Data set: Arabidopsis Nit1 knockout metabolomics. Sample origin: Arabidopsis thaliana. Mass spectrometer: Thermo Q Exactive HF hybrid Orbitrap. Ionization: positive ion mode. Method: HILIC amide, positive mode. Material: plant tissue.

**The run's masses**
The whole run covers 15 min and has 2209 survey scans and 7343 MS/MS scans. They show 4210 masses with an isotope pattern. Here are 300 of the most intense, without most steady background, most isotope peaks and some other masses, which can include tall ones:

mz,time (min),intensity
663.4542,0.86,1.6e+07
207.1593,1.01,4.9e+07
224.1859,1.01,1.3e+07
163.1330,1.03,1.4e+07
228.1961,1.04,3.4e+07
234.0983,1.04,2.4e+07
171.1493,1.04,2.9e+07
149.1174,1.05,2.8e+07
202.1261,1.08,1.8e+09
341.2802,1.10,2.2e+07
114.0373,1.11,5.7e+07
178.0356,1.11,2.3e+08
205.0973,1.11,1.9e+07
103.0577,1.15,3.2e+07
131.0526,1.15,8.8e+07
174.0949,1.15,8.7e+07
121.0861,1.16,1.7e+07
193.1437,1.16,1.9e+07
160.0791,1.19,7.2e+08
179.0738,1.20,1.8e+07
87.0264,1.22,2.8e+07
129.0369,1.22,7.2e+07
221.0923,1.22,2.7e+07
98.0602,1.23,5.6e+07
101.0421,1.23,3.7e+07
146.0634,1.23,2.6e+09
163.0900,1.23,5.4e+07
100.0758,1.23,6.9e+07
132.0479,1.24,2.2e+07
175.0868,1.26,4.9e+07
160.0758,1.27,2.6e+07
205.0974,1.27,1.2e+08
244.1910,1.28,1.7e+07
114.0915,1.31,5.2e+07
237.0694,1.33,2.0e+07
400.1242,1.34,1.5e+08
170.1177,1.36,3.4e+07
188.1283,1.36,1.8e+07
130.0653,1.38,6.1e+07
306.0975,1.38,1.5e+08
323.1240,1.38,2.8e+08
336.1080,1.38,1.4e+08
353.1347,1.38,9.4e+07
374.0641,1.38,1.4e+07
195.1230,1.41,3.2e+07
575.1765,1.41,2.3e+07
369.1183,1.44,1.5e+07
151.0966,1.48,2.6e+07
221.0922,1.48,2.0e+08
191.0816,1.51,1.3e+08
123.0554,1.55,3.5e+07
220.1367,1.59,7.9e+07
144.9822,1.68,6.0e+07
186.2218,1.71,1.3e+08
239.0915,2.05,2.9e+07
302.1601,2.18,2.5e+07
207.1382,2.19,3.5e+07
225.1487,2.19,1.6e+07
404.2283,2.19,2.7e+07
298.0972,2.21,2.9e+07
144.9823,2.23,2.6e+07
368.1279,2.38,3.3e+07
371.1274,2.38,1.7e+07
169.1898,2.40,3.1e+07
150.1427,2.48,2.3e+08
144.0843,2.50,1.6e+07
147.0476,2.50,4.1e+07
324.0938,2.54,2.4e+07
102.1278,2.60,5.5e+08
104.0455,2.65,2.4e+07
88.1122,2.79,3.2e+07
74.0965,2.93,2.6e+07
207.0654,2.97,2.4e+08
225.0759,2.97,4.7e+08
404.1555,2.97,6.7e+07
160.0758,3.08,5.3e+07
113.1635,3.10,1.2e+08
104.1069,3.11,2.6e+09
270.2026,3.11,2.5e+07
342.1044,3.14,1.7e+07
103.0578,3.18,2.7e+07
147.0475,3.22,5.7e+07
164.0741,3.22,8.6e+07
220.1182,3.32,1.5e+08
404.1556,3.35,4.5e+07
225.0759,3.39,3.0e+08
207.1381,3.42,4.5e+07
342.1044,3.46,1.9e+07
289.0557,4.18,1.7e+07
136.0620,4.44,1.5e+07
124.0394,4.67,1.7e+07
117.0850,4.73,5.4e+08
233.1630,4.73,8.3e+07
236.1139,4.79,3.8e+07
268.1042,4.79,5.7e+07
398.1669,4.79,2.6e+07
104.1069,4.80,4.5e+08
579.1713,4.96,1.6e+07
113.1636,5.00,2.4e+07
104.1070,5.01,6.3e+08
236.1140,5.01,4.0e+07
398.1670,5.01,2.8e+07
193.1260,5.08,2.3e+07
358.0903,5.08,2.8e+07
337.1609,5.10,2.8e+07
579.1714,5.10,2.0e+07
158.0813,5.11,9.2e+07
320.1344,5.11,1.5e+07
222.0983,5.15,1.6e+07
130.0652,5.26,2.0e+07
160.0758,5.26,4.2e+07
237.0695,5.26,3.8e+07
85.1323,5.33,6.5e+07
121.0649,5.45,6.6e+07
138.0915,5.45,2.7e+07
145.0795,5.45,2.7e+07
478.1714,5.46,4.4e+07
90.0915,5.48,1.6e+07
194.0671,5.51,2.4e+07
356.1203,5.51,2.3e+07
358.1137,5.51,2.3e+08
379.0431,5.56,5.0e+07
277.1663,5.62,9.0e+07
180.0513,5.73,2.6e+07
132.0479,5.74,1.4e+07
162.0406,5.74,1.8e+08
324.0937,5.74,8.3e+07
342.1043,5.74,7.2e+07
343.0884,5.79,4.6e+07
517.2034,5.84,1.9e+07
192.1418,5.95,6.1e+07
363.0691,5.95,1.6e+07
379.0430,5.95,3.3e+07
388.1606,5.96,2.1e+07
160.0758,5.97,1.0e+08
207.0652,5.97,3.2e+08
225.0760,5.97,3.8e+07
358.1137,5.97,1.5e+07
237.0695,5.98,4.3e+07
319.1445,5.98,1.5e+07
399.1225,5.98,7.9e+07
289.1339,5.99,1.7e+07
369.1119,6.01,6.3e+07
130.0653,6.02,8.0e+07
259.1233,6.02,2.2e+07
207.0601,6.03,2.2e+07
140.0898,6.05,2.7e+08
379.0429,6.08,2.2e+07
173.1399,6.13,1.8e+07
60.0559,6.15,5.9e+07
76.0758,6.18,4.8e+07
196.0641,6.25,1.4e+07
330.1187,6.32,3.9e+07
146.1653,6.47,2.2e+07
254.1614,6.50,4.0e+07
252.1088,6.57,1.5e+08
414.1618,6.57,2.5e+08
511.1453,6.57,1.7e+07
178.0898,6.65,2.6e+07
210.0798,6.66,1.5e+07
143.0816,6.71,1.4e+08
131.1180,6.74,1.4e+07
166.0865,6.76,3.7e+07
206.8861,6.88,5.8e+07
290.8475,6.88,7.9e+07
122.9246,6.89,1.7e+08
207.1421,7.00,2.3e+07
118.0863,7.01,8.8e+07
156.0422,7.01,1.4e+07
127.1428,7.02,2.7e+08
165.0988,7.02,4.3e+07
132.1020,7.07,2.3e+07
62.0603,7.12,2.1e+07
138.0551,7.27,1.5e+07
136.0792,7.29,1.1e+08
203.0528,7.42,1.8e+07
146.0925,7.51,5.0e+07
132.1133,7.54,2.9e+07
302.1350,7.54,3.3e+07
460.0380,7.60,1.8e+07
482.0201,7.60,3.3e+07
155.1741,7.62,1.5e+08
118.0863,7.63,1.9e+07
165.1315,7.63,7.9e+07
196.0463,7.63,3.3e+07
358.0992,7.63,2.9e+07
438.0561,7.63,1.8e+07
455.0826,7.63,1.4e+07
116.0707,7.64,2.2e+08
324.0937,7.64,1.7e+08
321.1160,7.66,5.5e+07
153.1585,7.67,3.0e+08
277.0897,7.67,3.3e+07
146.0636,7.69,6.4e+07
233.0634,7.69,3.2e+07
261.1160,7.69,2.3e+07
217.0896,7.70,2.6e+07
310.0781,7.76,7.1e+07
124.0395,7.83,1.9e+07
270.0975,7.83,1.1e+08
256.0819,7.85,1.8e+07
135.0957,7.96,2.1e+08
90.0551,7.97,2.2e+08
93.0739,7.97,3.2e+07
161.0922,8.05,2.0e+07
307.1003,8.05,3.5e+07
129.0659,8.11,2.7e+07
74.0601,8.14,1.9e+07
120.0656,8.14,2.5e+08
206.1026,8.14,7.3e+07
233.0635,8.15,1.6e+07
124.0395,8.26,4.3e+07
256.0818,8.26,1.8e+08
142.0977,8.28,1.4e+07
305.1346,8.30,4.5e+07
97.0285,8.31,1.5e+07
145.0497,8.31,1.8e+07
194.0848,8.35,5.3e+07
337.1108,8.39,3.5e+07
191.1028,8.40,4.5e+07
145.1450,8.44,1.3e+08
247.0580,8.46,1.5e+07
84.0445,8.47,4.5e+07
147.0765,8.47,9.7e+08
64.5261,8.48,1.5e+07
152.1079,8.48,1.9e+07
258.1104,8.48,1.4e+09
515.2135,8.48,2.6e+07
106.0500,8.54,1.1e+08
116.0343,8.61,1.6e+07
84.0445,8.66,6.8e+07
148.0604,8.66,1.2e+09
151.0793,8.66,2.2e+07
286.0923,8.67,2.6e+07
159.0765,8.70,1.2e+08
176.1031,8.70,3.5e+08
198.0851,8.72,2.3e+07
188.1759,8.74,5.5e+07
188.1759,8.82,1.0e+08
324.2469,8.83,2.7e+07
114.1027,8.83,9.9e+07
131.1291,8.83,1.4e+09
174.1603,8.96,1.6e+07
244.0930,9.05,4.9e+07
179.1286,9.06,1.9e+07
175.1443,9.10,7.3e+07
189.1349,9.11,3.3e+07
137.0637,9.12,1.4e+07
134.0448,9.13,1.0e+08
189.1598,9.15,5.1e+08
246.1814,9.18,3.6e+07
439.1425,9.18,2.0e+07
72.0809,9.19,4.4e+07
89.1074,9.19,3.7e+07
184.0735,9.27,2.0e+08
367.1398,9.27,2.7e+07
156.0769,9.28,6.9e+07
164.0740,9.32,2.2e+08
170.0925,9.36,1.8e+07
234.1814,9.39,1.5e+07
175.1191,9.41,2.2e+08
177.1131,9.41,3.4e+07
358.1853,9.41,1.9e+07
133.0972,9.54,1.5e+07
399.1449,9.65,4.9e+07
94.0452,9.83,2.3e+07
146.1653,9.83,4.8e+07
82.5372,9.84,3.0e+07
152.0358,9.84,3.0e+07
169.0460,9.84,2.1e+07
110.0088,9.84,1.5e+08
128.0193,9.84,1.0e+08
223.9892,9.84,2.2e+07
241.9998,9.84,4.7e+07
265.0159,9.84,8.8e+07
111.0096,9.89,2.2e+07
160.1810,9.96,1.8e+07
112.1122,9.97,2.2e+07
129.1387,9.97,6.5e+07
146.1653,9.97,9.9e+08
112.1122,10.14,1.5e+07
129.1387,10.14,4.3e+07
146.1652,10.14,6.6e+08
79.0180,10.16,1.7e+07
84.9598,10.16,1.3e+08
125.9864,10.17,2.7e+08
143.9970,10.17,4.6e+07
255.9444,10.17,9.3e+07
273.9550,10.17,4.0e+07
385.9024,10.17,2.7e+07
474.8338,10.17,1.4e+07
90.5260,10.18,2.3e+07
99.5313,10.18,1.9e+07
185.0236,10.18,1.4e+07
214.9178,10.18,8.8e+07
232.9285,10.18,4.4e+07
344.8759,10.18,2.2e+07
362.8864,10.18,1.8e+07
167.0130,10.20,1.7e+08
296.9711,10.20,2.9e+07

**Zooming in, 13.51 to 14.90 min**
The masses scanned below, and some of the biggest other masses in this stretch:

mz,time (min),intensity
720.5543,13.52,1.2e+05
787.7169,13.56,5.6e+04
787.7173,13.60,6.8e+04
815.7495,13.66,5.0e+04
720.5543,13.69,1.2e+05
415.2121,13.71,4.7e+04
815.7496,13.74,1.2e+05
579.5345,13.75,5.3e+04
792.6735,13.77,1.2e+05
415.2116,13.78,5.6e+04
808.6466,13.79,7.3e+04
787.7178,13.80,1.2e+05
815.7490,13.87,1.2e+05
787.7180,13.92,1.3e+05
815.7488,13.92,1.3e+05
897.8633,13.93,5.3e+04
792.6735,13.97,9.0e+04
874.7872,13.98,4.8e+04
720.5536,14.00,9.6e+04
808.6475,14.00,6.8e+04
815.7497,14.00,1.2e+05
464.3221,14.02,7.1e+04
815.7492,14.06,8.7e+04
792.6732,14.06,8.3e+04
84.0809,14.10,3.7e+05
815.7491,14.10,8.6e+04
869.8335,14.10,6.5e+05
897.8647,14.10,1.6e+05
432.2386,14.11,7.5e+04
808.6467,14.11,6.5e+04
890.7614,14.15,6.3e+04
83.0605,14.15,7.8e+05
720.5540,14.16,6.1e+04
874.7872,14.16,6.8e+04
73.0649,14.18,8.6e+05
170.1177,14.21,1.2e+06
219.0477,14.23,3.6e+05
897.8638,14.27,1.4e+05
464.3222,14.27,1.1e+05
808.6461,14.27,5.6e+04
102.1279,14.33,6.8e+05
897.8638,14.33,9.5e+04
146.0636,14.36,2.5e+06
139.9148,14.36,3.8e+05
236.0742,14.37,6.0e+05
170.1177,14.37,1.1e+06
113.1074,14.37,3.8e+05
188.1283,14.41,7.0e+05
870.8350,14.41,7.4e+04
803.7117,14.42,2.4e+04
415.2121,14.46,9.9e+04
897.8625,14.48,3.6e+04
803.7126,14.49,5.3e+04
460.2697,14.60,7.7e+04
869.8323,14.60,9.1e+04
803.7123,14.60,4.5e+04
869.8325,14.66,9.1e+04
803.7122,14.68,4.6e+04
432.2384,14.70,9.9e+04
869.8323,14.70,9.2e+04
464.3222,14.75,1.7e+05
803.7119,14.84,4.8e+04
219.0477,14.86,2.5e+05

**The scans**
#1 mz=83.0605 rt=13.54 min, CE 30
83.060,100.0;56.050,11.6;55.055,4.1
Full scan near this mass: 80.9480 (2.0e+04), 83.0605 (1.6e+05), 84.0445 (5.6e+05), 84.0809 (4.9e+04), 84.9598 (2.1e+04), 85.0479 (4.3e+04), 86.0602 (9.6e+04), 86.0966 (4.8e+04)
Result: C4H7N2+; most likely C4H6N2 as [M+H]+. No structure assigned. (p = 0.93).
Peak assignments: 56.050 = C3H6N+ (loss of HCN); 83.060 = precursor
Candidates for C4H6N2 [M+H]+, with the chance of each: Fomepizole, Cc1cn[nH]c1 21%; 4-methylimidazole, Cc1cnc[nH]1 5%; N-methylpyrazole, Cn1cccn1 4%; 5-methyl-1H-pyrazole, Cc1ccn[nH]1 3%; 1-Methylimidazole, Cn1ccnc1 3%; none of these 64%

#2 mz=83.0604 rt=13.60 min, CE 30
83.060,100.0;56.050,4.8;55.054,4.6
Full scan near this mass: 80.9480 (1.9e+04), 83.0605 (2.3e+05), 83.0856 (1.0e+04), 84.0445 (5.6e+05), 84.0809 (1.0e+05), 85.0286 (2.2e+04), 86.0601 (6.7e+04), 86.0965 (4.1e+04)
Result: C4H7N2+; most likely C4H6N2 as [M+H]+. No structure assigned. (p = 0.93).
Peak assignments: 56.050 = C3H6N+ (loss of HCN); 83.060 = precursor
Candidates for C4H6N2 [M+H]+, with the chance of each: Fomepizole, Cc1cn[nH]c1 21%; 4-methylimidazole, Cc1cnc[nH]1 5%; N-methylpyrazole, Cn1cccn1 4%; 5-methyl-1H-pyrazole, Cc1ccn[nH]1 3%; 1-Methylimidazole, Cn1ccnc1 3%; none of these 64%

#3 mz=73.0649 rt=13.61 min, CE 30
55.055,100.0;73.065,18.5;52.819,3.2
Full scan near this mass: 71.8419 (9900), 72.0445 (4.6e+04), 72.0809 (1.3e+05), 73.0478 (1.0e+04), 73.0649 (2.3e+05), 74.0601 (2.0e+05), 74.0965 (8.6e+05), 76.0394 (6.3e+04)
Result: Ion formula C4H9O+; adduct and structure open. A better scan would help confirm this. (p = 0.97).
Peak assignments: 55.055 = C4H7+ (loss of H2O); 73.065 = precursor
Candidates for C4H8O [M+H]+, with the chance of each: 2-methylpropanal, CC(C)C=O 13%; Butanone, CCC(C)=O 7%; Butanal, CCCC=O 3%; none of these 77%

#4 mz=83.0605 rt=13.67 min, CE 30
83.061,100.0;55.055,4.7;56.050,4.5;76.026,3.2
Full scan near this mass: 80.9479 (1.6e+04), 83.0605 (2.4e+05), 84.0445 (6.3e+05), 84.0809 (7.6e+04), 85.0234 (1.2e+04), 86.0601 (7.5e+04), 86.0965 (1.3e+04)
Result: C4H7N2+; most likely C4H6N2 as [M+H]+. No structure assigned.

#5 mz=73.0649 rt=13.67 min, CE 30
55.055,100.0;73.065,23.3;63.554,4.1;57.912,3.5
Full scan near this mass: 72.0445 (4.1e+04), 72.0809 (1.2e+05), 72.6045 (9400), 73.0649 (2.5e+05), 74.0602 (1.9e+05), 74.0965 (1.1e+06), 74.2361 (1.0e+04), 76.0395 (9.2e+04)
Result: Ion formula C4H9O+; adduct and structure open. A better scan would help confirm this. (p = 0.98).
Peak assignments: 55.055 = C4H7+ (loss of H2O); 73.065 = precursor
Candidates for C4H8O [M+H]+, with the chance of each: 2-methylpropanal, CC(C)C=O 13%; Butanone, CCC(C)=O 7%; Butanal, CCCC=O 4%; none of these 76%

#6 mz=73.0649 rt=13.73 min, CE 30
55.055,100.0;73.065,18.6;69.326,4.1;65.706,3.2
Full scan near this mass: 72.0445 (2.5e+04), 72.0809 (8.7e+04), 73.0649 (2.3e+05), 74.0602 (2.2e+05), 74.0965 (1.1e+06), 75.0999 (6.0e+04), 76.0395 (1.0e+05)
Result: Ion formula C4H9O+; adduct and structure open. A better scan would help confirm this. (p = 0.98).
Peak assignments: 55.055 = C4H7+ (loss of H2O); 73.065 = precursor
Candidates for C4H8O [M+H]+, with the chance of each: 2-methylpropanal, CC(C)C=O 14%; Butanone, CCC(C)=O 8%; Butanal, CCCC=O 4%; none of these 74%

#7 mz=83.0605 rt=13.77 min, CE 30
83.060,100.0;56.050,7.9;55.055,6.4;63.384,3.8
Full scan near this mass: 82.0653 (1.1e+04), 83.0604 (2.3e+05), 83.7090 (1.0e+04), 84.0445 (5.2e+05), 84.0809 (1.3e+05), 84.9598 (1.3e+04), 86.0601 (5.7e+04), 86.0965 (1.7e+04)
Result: C4H7N2+; most likely C4H6N2 as [M+H]+. No structure assigned.

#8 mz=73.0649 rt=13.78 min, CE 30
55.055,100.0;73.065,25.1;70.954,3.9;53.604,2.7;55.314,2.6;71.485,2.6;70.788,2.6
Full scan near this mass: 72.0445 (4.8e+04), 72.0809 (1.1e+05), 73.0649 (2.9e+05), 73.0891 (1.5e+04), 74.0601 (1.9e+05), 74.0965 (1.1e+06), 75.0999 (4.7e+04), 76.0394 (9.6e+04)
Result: Ion formula C4H9O+; adduct and structure open. (p = 0.99).
Peak assignments: 55.055 = C4H7+ (loss of H2O); 73.065 = precursor
Candidates for C4H8O [M+H]+, with the chance of each: 2-methylpropanal, CC(C)C=O 14%; Butanone, CCC(C)=O 8%; Butanal, CCCC=O 4%; none of these 74%

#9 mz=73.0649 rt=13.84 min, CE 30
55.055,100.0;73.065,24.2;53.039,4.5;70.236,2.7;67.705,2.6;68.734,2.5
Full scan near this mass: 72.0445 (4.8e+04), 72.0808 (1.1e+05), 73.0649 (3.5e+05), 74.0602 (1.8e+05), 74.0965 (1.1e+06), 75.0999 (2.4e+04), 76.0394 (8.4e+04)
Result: C4H9O+; most likely C4H8O as [M+H]+. No structure assigned. (p = 0.95). Likely class: Organooxygen compounds.
Peak assignments: 55.055 = C4H7+ (loss of H2O); 73.065 = precursor
Candidates for C4H8O [M+H]+, with the chance of each: Butanone, CCC(C)=O 47%; 2-methylpropanal, CC(C)C=O 11%; none of these 42%

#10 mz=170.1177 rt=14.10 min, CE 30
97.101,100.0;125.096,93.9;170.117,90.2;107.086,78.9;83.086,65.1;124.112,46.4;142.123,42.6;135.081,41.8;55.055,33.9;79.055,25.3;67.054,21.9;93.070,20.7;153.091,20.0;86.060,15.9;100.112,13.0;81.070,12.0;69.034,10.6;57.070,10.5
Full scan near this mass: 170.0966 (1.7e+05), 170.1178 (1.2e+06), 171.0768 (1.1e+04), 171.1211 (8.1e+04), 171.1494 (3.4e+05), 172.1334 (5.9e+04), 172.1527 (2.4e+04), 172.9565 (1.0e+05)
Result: Ion formula C9H16NO2+; adduct and structure open. (p = 1.00).
Peak assignments: 55.055 = C4H7+; 57.070 = C4H9+; 67.054 = C5H7+; 69.034 = C4H5O+; 79.055 = C6H7+ (loss of C3H9NO2); 81.070 = C6H9+ (loss of C3H7NO2); 83.086 = C6H11+ (loss of C3H5NO2); 86.060 = C4H8NO+ (loss of C5H8O); 93.070 = C7H9+ (loss of C2H7NO2); 97.101 = C7H13+ (loss of C2H3NO2); 100.112 = C6H14N+ (loss of C3H2O2); 107.086 = C8H11+ (loss of CH5NO2); 124.112 = C8H14N+ (loss of CH2O2); 125.096 = C8H13O+ (loss of CH3NO); 135.081 = C9H11O+ (loss of H2O + NH3); 142.123 = C8H16NO+ (loss of CO); 153.091 = C9H13O2+ (loss of NH3); 170.117 = precursor

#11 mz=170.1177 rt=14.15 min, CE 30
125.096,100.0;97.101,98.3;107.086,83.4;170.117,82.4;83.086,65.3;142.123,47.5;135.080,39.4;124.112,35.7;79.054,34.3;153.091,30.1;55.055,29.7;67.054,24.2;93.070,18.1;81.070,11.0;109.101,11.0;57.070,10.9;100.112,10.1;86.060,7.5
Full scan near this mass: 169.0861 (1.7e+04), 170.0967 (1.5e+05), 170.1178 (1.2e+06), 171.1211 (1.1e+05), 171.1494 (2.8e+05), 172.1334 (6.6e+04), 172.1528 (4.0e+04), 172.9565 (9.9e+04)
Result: Ion formula C9H16NO2+; adduct and structure open. (p = 1.00).
Peak assignments: 55.055 = C4H7+; 57.070 = C4H9+; 67.054 = C5H7+; 79.054 = C6H7+ (loss of C3H9NO2); 81.070 = C6H9+ (loss of C3H7NO2); 83.086 = C6H11+ (loss of C3H5NO2); 86.060 = C4H8NO+ (loss of C5H8O); 93.070 = C7H9+ (loss of C2H7NO2); 97.101 = C7H13+ (loss of C2H3NO2); 100.112 = C6H14N+ (loss of C3H2O2); 107.086 = C8H11+ (loss of CH5NO2); 109.101 = C8H13+ (loss of CH3NO2); 124.112 = C8H14N+ (loss of CH2O2); 125.096 = C8H13O+ (loss of CH3NO); 135.080 = C9H11O+ (loss of H2O + NH3); 142.123 = C8H16NO+ (loss of CO); 153.091 = C9H13O2+ (loss of NH3); 170.117 = precursor

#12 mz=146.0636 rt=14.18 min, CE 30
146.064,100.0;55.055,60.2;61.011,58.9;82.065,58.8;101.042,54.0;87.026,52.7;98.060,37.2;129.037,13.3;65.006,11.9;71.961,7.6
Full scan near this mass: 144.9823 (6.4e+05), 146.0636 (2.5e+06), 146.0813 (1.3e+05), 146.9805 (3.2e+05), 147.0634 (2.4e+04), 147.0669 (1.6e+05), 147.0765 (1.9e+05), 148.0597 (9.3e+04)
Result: Ion formula C6H12NOS+; adduct and structure open. (p = 1.00). Likely class: Sulfoxides.
Peak assignments: 55.055 = C4H7+ (loss of C2H5NOS); 61.011 = C2H5S+ (loss of C4H7NO); 65.006 = CH5OS+ (loss of C5H7N); 82.065 = C5H8N+ (loss of CH4OS); 87.026 = C4H7S+ (loss of C2H5NO); 98.060 = C5H8NO+ (loss of CH4S); 101.042 = C5H9S+ (loss of CH3NO); 129.037 = C6H9OS+ (loss of NH3); 146.064 = precursor

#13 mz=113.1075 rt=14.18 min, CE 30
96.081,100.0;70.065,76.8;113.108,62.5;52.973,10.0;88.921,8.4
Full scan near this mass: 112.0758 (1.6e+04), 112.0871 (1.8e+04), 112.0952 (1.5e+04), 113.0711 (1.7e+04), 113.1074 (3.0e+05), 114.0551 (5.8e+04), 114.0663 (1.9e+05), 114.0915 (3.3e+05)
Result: C6H13N2+; most likely C6H12N2 as [M+H]+. No structure assigned. (p = 0.93).
Peak assignments: 70.065 = C4H8N+ (loss of C2H5N); 96.081 = C6H10N+ (loss of NH3); 113.108 = precursor

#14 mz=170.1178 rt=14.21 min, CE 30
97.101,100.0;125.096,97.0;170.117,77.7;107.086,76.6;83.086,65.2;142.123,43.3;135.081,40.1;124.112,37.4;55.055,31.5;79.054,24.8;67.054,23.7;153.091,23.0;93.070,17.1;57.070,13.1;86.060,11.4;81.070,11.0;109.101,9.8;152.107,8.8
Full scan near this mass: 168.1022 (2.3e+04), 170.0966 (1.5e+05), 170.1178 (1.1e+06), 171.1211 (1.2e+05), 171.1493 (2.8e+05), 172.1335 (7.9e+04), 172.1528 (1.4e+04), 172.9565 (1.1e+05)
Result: Ion formula C9H16NO2+; adduct and structure open. (p = 1.00).
Peak assignments: 55.055 = C4H7+; 57.070 = C4H9+; 67.054 = C5H7+; 79.054 = C6H7+ (loss of C3H9NO2); 81.070 = C6H9+ (loss of C3H7NO2); 83.086 = C6H11+ (loss of C3H5NO2); 86.060 = C4H8NO+ (loss of C5H8O); 93.070 = C7H9+ (loss of C2H7NO2); 97.101 = C7H13+ (loss of C2H3NO2); 107.086 = C8H11+ (loss of CH5NO2); 109.101 = C8H13+ (loss of CH3NO2); 124.112 = C8H14N+ (loss of CH2O2); 125.096 = C8H13O+ (loss of CH3NO); 135.081 = C9H11O+ (loss of H2O + NH3); 142.123 = C8H16NO+ (loss of CO); 152.107 = C9H14NO+ (loss of H2O); 153.091 = C9H13O2+ (loss of NH3); 170.117 = precursor

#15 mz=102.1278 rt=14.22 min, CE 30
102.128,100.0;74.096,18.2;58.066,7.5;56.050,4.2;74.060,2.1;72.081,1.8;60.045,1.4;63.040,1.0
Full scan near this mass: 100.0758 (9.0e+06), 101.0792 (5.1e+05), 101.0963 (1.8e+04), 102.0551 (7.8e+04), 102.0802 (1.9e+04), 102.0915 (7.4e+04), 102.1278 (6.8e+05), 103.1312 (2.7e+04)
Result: C6H16N+; most likely C6H15N as [M+H]+. No structure assigned. (p = 0.91). Likely class: Organonitrogen compounds.
Peak assignments: 58.066 = C3H8N+ (loss of C3H8); 72.081 = C4H10N+ (loss of C2H6); 74.096 = C4H12N+ (loss of C2H4); 102.128 = precursor
Candidates for C6H15N [M+H]+, with the chance of each: Triethylamine, CCN(CC)CC 45%; none of these 55%

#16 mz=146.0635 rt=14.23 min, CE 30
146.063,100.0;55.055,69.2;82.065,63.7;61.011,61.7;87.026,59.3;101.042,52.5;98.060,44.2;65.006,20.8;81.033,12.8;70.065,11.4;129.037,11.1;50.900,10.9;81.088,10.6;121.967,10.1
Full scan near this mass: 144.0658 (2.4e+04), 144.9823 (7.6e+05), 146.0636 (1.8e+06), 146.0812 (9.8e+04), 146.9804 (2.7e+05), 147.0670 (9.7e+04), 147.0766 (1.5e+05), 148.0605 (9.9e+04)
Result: Ion formula C6H12NOS+; adduct and structure open. (p = 1.00). Likely class: Sulfoxides.
Peak assignments: 55.055 = C4H7+ (loss of C2H5NOS); 61.011 = C2H5S+ (loss of C4H7NO); 65.006 = CH5OS+ (loss of C5H7N); 70.065 = C4H8N+ (loss of C2H4OS); 81.033 = C5H5O+; 82.065 = C5H8N+ (loss of CH4OS); 87.026 = C4H7S+ (loss of C2H5NO); 98.060 = C5H8NO+ (loss of CH4S); 101.042 = C5H9S+ (loss of CH3NO); 129.037 = C6H9OS+ (loss of NH3); 146.063 = precursor

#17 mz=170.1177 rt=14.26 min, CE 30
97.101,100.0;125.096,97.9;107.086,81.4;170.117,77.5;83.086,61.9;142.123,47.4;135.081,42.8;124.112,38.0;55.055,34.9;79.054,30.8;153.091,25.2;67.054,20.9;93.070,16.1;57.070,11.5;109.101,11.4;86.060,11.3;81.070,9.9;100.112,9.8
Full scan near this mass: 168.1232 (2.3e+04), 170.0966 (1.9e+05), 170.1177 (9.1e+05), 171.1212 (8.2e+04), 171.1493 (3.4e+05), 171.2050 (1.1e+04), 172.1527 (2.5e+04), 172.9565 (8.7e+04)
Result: Ion formula C9H16NO2+; adduct and structure open. (p = 1.00).
Peak assignments: 55.055 = C4H7+; 57.070 = C4H9+; 67.054 = C5H7+; 79.054 = C6H7+ (loss of C3H9NO2); 81.070 = C6H9+ (loss of C3H7NO2); 83.086 = C6H11+ (loss of C3H5NO2); 86.060 = C4H8NO+ (loss of C5H8O); 93.070 = C7H9+ (loss of C2H7NO2); 97.101 = C7H13+ (loss of C2H3NO2); 100.112 = C6H14N+ (loss of C3H2O2); 107.086 = C8H11+ (loss of CH5NO2); 109.101 = C8H13+ (loss of CH3NO2); 124.112 = C8H14N+ (loss of CH2O2); 125.096 = C8H13O+ (loss of CH3NO); 135.081 = C9H11O+ (loss of H2O + NH3); 142.123 = C8H16NO+ (loss of CO); 153.091 = C9H13O2+ (loss of NH3); 170.117 = precursor

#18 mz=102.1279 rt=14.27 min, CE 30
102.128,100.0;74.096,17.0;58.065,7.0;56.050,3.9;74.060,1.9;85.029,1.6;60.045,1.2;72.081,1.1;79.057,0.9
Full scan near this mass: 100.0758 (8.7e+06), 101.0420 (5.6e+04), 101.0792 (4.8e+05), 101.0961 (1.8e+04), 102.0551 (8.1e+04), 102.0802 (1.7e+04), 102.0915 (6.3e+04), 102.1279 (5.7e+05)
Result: C6H16N+; most likely C6H15N as [M+H]+. No structure assigned. (p = 0.90).
Peak assignments: 58.065 = C3H8N+ (loss of C3H8); 72.081 = C4H10N+ (loss of C2H6); 74.096 = C4H12N+ (loss of C2H4); 102.128 = precursor
Candidates for C6H15N [M+H]+, with the chance of each: Triethylamine, CCN(CC)CC 45%; none of these 55%

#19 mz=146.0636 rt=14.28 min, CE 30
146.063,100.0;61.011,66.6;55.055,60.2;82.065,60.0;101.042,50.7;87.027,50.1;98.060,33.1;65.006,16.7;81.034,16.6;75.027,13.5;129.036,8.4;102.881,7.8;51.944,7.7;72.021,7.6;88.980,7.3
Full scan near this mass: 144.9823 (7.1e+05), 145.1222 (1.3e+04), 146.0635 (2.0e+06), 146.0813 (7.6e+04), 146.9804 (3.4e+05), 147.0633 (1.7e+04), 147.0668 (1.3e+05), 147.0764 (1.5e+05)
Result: Ion formula C6H12NOS+; adduct and structure open. (p = 1.00).
Peak assignments: 55.055 = C4H7+ (loss of C2H5NOS); 61.011 = C2H5S+ (loss of C4H7NO); 65.006 = CH5OS+ (loss of C5H7N); 75.027 = C3H7S+ (loss of C3H5NO); 81.034 = C5H5O+; 82.065 = C5H8N+ (loss of CH4OS); 87.027 = C4H7S+ (loss of C2H5NO); 98.060 = C5H8NO+ (loss of CH4S); 101.042 = C5H9S+ (loss of CH3NO); 129.036 = C6H9OS+ (loss of NH3); 146.063 = precursor

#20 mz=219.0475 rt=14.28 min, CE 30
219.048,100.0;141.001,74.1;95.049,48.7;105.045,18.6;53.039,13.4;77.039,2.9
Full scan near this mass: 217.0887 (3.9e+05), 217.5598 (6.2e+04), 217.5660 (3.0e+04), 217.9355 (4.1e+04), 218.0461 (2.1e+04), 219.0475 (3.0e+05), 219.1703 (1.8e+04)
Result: [M+H]+ of Diphenylsulfone (C12H10O2S); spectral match. c1cccc(S(=O)(=O)c2ccccc2)c1. (Benzenoids / Benzene and substituted derivatives).
Peak assignments: 53.039 = C4H5+; 77.039 = C6H5+ phenyl; 95.049 = C6H7O+; 141.001 = C6H5O2S+ (piece *S(=O)(=O)c1ccccc1); 219.048 = precursor

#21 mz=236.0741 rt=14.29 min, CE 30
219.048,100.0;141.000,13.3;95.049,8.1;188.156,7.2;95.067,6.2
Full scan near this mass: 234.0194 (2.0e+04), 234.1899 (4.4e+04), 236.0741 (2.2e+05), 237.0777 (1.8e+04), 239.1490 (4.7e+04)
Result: Best structure, with high confidence: Diphenylsulfone, O=S(=O)(c1ccccc1)c1ccccc1 (C12H10O2S, [M+NH4]+). (p = 0.95). Likely class: Benzene and substituted derivatives.
Peak assignments: 95.049 = C6H7O+; 141.000 = C6H5O2S+ (piece *S(=O)(=O)c1ccccc1); 219.048 = C12H11O2S+ (loss of NH3)
Candidates for C12H10O2S [M+NH4]+, with the chance of each: Diphenylsulfone, O=S(=O)(c1ccccc1)c1ccccc1 95%; none of these 5%

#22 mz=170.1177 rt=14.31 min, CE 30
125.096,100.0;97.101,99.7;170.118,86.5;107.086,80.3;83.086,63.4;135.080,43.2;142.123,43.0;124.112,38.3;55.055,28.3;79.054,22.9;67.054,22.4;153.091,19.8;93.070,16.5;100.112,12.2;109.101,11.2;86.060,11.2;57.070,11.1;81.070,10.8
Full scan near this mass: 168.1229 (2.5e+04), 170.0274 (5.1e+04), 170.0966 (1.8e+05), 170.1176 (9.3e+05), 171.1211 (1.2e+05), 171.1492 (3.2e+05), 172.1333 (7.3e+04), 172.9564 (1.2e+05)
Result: Ion formula C9H16NO2+; adduct and structure open. (p = 1.00).
Peak assignments: 55.055 = C4H7+; 57.070 = C4H9+; 67.054 = C5H7+; 79.054 = C6H7+ (loss of C3H9NO2); 81.070 = C6H9+ (loss of C3H7NO2); 83.086 = C6H11+ (loss of C3H5NO2); 86.060 = C4H8NO+ (loss of C5H8O); 93.070 = C7H9+ (loss of C2H7NO2); 97.101 = C7H13+ (loss of C2H3NO2); 100.112 = C6H14N+ (loss of C3H2O2); 107.086 = C8H11+ (loss of CH5NO2); 109.101 = C8H13+ (loss of CH3NO2); 124.112 = C8H14N+ (loss of CH2O2); 125.096 = C8H13O+ (loss of CH3NO); 135.080 = C9H11O+ (loss of H2O + NH3); 142.123 = C8H16NO+ (loss of CO); 153.091 = C9H13O2+ (loss of NH3); 170.118 = precursor

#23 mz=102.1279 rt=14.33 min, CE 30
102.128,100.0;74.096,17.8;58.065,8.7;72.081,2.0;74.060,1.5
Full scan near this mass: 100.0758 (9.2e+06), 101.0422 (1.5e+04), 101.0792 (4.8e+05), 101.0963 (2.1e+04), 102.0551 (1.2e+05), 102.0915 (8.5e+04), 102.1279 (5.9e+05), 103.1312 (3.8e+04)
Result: C6H16N+; most likely C6H15N as [M+H]+. No structure assigned. (p = 0.92). Likely class: Organonitrogen compounds.
Peak assignments: 58.065 = C3H8N+ (loss of C3H8); 72.081 = C4H10N+ (loss of C2H6); 74.096 = C4H12N+ (loss of C2H4); 102.128 = precursor
Candidates for C6H15N [M+H]+, with the chance of each: Triethylamine, CCN(CC)CC 45%; none of these 55%

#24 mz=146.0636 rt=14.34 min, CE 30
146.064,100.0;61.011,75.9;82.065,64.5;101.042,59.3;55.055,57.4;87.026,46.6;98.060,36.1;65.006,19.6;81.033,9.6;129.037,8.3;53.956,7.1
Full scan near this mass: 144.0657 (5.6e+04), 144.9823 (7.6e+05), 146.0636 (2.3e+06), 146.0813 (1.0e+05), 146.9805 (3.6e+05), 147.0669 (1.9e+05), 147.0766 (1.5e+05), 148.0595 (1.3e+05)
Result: Ion formula C6H12NOS+; adduct and structure open. (p = 1.00).
Peak assignments: 55.055 = C4H7+ (loss of C2H5NOS); 61.011 = C2H5S+ (loss of C4H7NO); 65.006 = CH5OS+ (loss of C5H7N); 81.033 = C5H5O+; 82.065 = C5H8N+ (loss of CH4OS); 87.026 = C4H7S+ (loss of C2H5NO); 98.060 = C5H8NO+ (loss of CH4S); 101.042 = C5H9S+ (loss of CH3NO); 129.037 = C6H9OS+ (loss of NH3); 146.064 = precursor

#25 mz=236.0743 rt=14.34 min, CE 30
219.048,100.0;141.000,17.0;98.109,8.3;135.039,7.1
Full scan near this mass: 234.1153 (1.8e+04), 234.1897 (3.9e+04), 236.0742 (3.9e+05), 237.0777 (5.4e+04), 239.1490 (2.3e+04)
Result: Ion formula C12H14NO2S+; adduct and structure open. (p = 1.00).
Peak assignments: 141.000 = C6H5O2S+ (loss of C6H9N); 219.048 = C12H11O2S+ (loss of NH3)

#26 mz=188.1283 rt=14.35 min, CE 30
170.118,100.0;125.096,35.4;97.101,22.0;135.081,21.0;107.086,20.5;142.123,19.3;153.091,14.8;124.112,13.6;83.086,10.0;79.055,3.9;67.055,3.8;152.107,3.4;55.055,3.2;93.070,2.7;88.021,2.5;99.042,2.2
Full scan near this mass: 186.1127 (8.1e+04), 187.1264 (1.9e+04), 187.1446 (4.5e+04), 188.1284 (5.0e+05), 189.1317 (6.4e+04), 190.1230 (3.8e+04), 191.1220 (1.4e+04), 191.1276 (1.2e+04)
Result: C9H18NO3+; most likely C9H17NO3 as [M+H]+. No structure assigned. (p = 0.98). Likely class: Fatty Acyls.
Peak assignments: 83.086 = C6H11+; 97.101 = C7H13+ (loss of C2H5NO3); 107.086 = C8H11+; 124.112 = C8H14N+ (loss of CH2O2 + H2O); 125.096 = C8H13O+ (loss of CH5NO2); 135.081 = C9H11O+ (loss of 2 H2O + NH3); 142.123 = C8H16NO+ (loss of CH2O2); 153.091 = C9H13O2+ (loss of H2O + NH3); 170.118 = C9H16NO2+ (loss of H2O)
Candidates for C9H17NO3 [M+H]+, with the chance of each: 9-amino-9-oxononanoic acid, NC(=O)CCCCCCCC(=O)O 33%; 8-amino-7-oxononanoic acid, CC(N)C(=O)CCCCCC(=O)O 7%; 8-amino-2-methyl-8-oxooctanoic acid, CC(CCCCCC(N)=O)C(=O)O 5%; none of these 55%

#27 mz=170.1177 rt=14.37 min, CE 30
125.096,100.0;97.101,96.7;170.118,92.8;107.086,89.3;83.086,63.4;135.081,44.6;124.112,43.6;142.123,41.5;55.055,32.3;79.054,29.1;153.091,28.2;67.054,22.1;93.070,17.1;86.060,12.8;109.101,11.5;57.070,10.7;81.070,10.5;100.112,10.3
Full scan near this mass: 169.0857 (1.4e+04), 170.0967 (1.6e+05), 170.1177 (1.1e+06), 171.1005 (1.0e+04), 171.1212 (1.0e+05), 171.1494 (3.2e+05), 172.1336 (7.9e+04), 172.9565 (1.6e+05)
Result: Ion formula C9H16NO2+; adduct and structure open. (p = 1.00).
Peak assignments: 55.055 = C4H7+; 57.070 = C4H9+; 67.054 = C5H7+; 79.054 = C6H7+ (loss of C3H9NO2); 81.070 = C6H9+ (loss of C3H7NO2); 83.086 = C6H11+ (loss of C3H5NO2); 86.060 = C4H8NO+ (loss of C5H8O); 93.070 = C7H9+ (loss of C2H7NO2); 97.101 = C7H13+ (loss of C2H3NO2); 100.112 = C6H14N+ (loss of C3H2O2); 107.086 = C8H11+ (loss of CH5NO2); 109.101 = C8H13+ (loss of CH3NO2); 124.112 = C8H14N+ (loss of CH2O2); 125.096 = C8H13O+ (loss of CH3NO); 135.081 = C9H11O+ (loss of H2O + NH3); 142.123 = C8H16NO+ (loss of CO); 153.091 = C9H13O2+ (loss of NH3); 170.118 = precursor

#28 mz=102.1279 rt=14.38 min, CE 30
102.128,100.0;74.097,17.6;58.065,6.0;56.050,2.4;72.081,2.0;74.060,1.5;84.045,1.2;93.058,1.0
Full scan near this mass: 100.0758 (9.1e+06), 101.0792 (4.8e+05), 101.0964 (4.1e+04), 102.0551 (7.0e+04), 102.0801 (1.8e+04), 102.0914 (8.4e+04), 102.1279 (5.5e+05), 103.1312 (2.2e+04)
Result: C6H16N+; most likely C6H15N as [M+H]+. No structure assigned. (p = 0.91). Likely class: Organonitrogen compounds.
Peak assignments: 58.065 = C3H8N+ (loss of C3H8); 72.081 = C4H10N+ (loss of C2H6); 74.097 = C4H12N+ (loss of C2H4); 102.128 = precursor
Candidates for C6H15N [M+H]+, with the chance of each: Triethylamine, CCN(CC)CC 45%; none of these 55%

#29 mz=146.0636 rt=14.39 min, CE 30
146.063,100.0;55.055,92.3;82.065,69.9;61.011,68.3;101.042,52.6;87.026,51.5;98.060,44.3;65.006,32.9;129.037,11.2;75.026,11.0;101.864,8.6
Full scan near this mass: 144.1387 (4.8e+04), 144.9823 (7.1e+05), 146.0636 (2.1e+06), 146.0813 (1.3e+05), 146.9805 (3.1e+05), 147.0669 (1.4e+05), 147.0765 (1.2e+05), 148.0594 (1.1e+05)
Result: Ion formula C6H12NOS+; adduct and structure open. (p = 1.00). Likely class: Sulfoxides.
Peak assignments: 55.055 = C4H7+ (loss of C2H5NOS); 61.011 = C2H5S+ (loss of C4H7NO); 65.006 = CH5OS+ (loss of C5H7N); 75.026 = C3H7S+ (loss of C3H5NO); 82.065 = C5H8N+ (loss of CH4OS); 87.026 = C4H7S+ (loss of C2H5NO); 98.060 = C5H8NO+ (loss of CH4S); 101.042 = C5H9S+ (loss of CH3NO); 129.037 = C6H9OS+ (loss of NH3); 146.063 = precursor

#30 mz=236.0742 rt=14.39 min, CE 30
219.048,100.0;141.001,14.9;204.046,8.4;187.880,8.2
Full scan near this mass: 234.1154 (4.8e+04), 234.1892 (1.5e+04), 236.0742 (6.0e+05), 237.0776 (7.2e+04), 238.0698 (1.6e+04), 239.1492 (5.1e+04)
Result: Ion formula C12H14NO2S+; adduct and structure open. (p = 0.96).
Peak assignments: 141.001 = C6H5O2S+ (loss of C6H9N); 219.048 = C12H11O2S+ (loss of NH3)

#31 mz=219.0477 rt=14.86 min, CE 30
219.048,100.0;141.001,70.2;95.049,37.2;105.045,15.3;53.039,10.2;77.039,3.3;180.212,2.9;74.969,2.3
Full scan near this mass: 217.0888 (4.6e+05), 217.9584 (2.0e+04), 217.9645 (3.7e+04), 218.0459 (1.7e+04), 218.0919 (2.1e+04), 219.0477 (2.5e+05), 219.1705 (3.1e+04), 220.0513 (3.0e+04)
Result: Likely Diphenylsulfone, O=S(=O)(c1ccccc1)c1ccccc1 (C12H10O2S, [M+H]+). (p = 0.90).
Peak assignments: 53.039 = C4H5+; 77.039 = C6H5+ phenyl; 95.049 = C6H7O+; 141.001 = C6H5O2S+ (piece *S(=O)(=O)c1ccccc1); 219.048 = precursor
Candidates for C12H10O2S [M+H]+, with the chance of each: Diphenylsulfone, O=S(=O)(c1ccccc1)c1ccccc1 90%; none of these 10%

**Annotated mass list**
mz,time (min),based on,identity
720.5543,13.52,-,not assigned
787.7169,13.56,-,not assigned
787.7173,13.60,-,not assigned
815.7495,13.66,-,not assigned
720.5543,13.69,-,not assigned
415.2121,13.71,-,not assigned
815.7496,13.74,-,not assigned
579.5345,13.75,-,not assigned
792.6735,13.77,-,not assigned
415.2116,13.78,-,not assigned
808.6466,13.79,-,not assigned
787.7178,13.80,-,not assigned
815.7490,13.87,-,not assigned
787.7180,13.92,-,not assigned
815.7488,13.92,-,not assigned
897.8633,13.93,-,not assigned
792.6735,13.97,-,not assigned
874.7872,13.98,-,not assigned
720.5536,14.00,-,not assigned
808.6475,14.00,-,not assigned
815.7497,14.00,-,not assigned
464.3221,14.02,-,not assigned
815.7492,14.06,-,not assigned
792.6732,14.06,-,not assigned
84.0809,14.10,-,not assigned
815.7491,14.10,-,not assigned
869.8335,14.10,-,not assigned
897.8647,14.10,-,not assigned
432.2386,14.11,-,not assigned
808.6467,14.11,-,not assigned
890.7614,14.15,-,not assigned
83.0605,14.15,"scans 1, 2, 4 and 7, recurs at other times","probably C4H6N2 [M+H]+ (perhaps background, or a peak's tail)"
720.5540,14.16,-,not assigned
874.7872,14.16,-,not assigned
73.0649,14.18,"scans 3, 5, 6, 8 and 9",probably C4H8O [M+H]+
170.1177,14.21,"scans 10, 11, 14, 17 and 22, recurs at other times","C9H16NO2+ (perhaps background, or a peak's tail)"
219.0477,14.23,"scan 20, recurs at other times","putatively Diphenylsulfone, C12H10O2S [M+H]+, usually a lab contaminant (perhaps background, or a peak's tail)"
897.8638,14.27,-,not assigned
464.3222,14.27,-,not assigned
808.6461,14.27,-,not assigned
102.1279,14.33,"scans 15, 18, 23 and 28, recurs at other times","probably C6H15N [M+H]+ (perhaps background, or a peak's tail)"
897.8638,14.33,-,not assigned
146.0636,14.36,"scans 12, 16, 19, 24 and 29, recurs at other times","C6H12NOS+ (perhaps background, or a peak's tail)"
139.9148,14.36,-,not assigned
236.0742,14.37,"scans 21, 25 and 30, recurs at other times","Diphenylsulfone, C12H10O2S [M+NH4]+, usually a lab contaminant (perhaps background, or a peak's tail)"
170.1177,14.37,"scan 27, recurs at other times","C9H16NO2+ (perhaps background, or a peak's tail)"
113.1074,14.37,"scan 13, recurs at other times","probably C6H12N2 [M+H]+ (perhaps background, or a peak's tail)"
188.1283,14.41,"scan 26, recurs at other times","probably C9H17NO3 [M+H]+ (perhaps background, or a peak's tail)"
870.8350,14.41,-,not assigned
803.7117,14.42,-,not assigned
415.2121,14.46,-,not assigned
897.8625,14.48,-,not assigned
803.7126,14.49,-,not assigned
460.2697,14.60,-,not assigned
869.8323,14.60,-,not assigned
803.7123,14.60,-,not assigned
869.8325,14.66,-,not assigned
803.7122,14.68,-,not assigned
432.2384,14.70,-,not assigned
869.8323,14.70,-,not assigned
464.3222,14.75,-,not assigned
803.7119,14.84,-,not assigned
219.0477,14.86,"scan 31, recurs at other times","likely Diphenylsulfone, C12H10O2S [M+H]+, usually a lab contaminant (perhaps background, or a peak's tail)"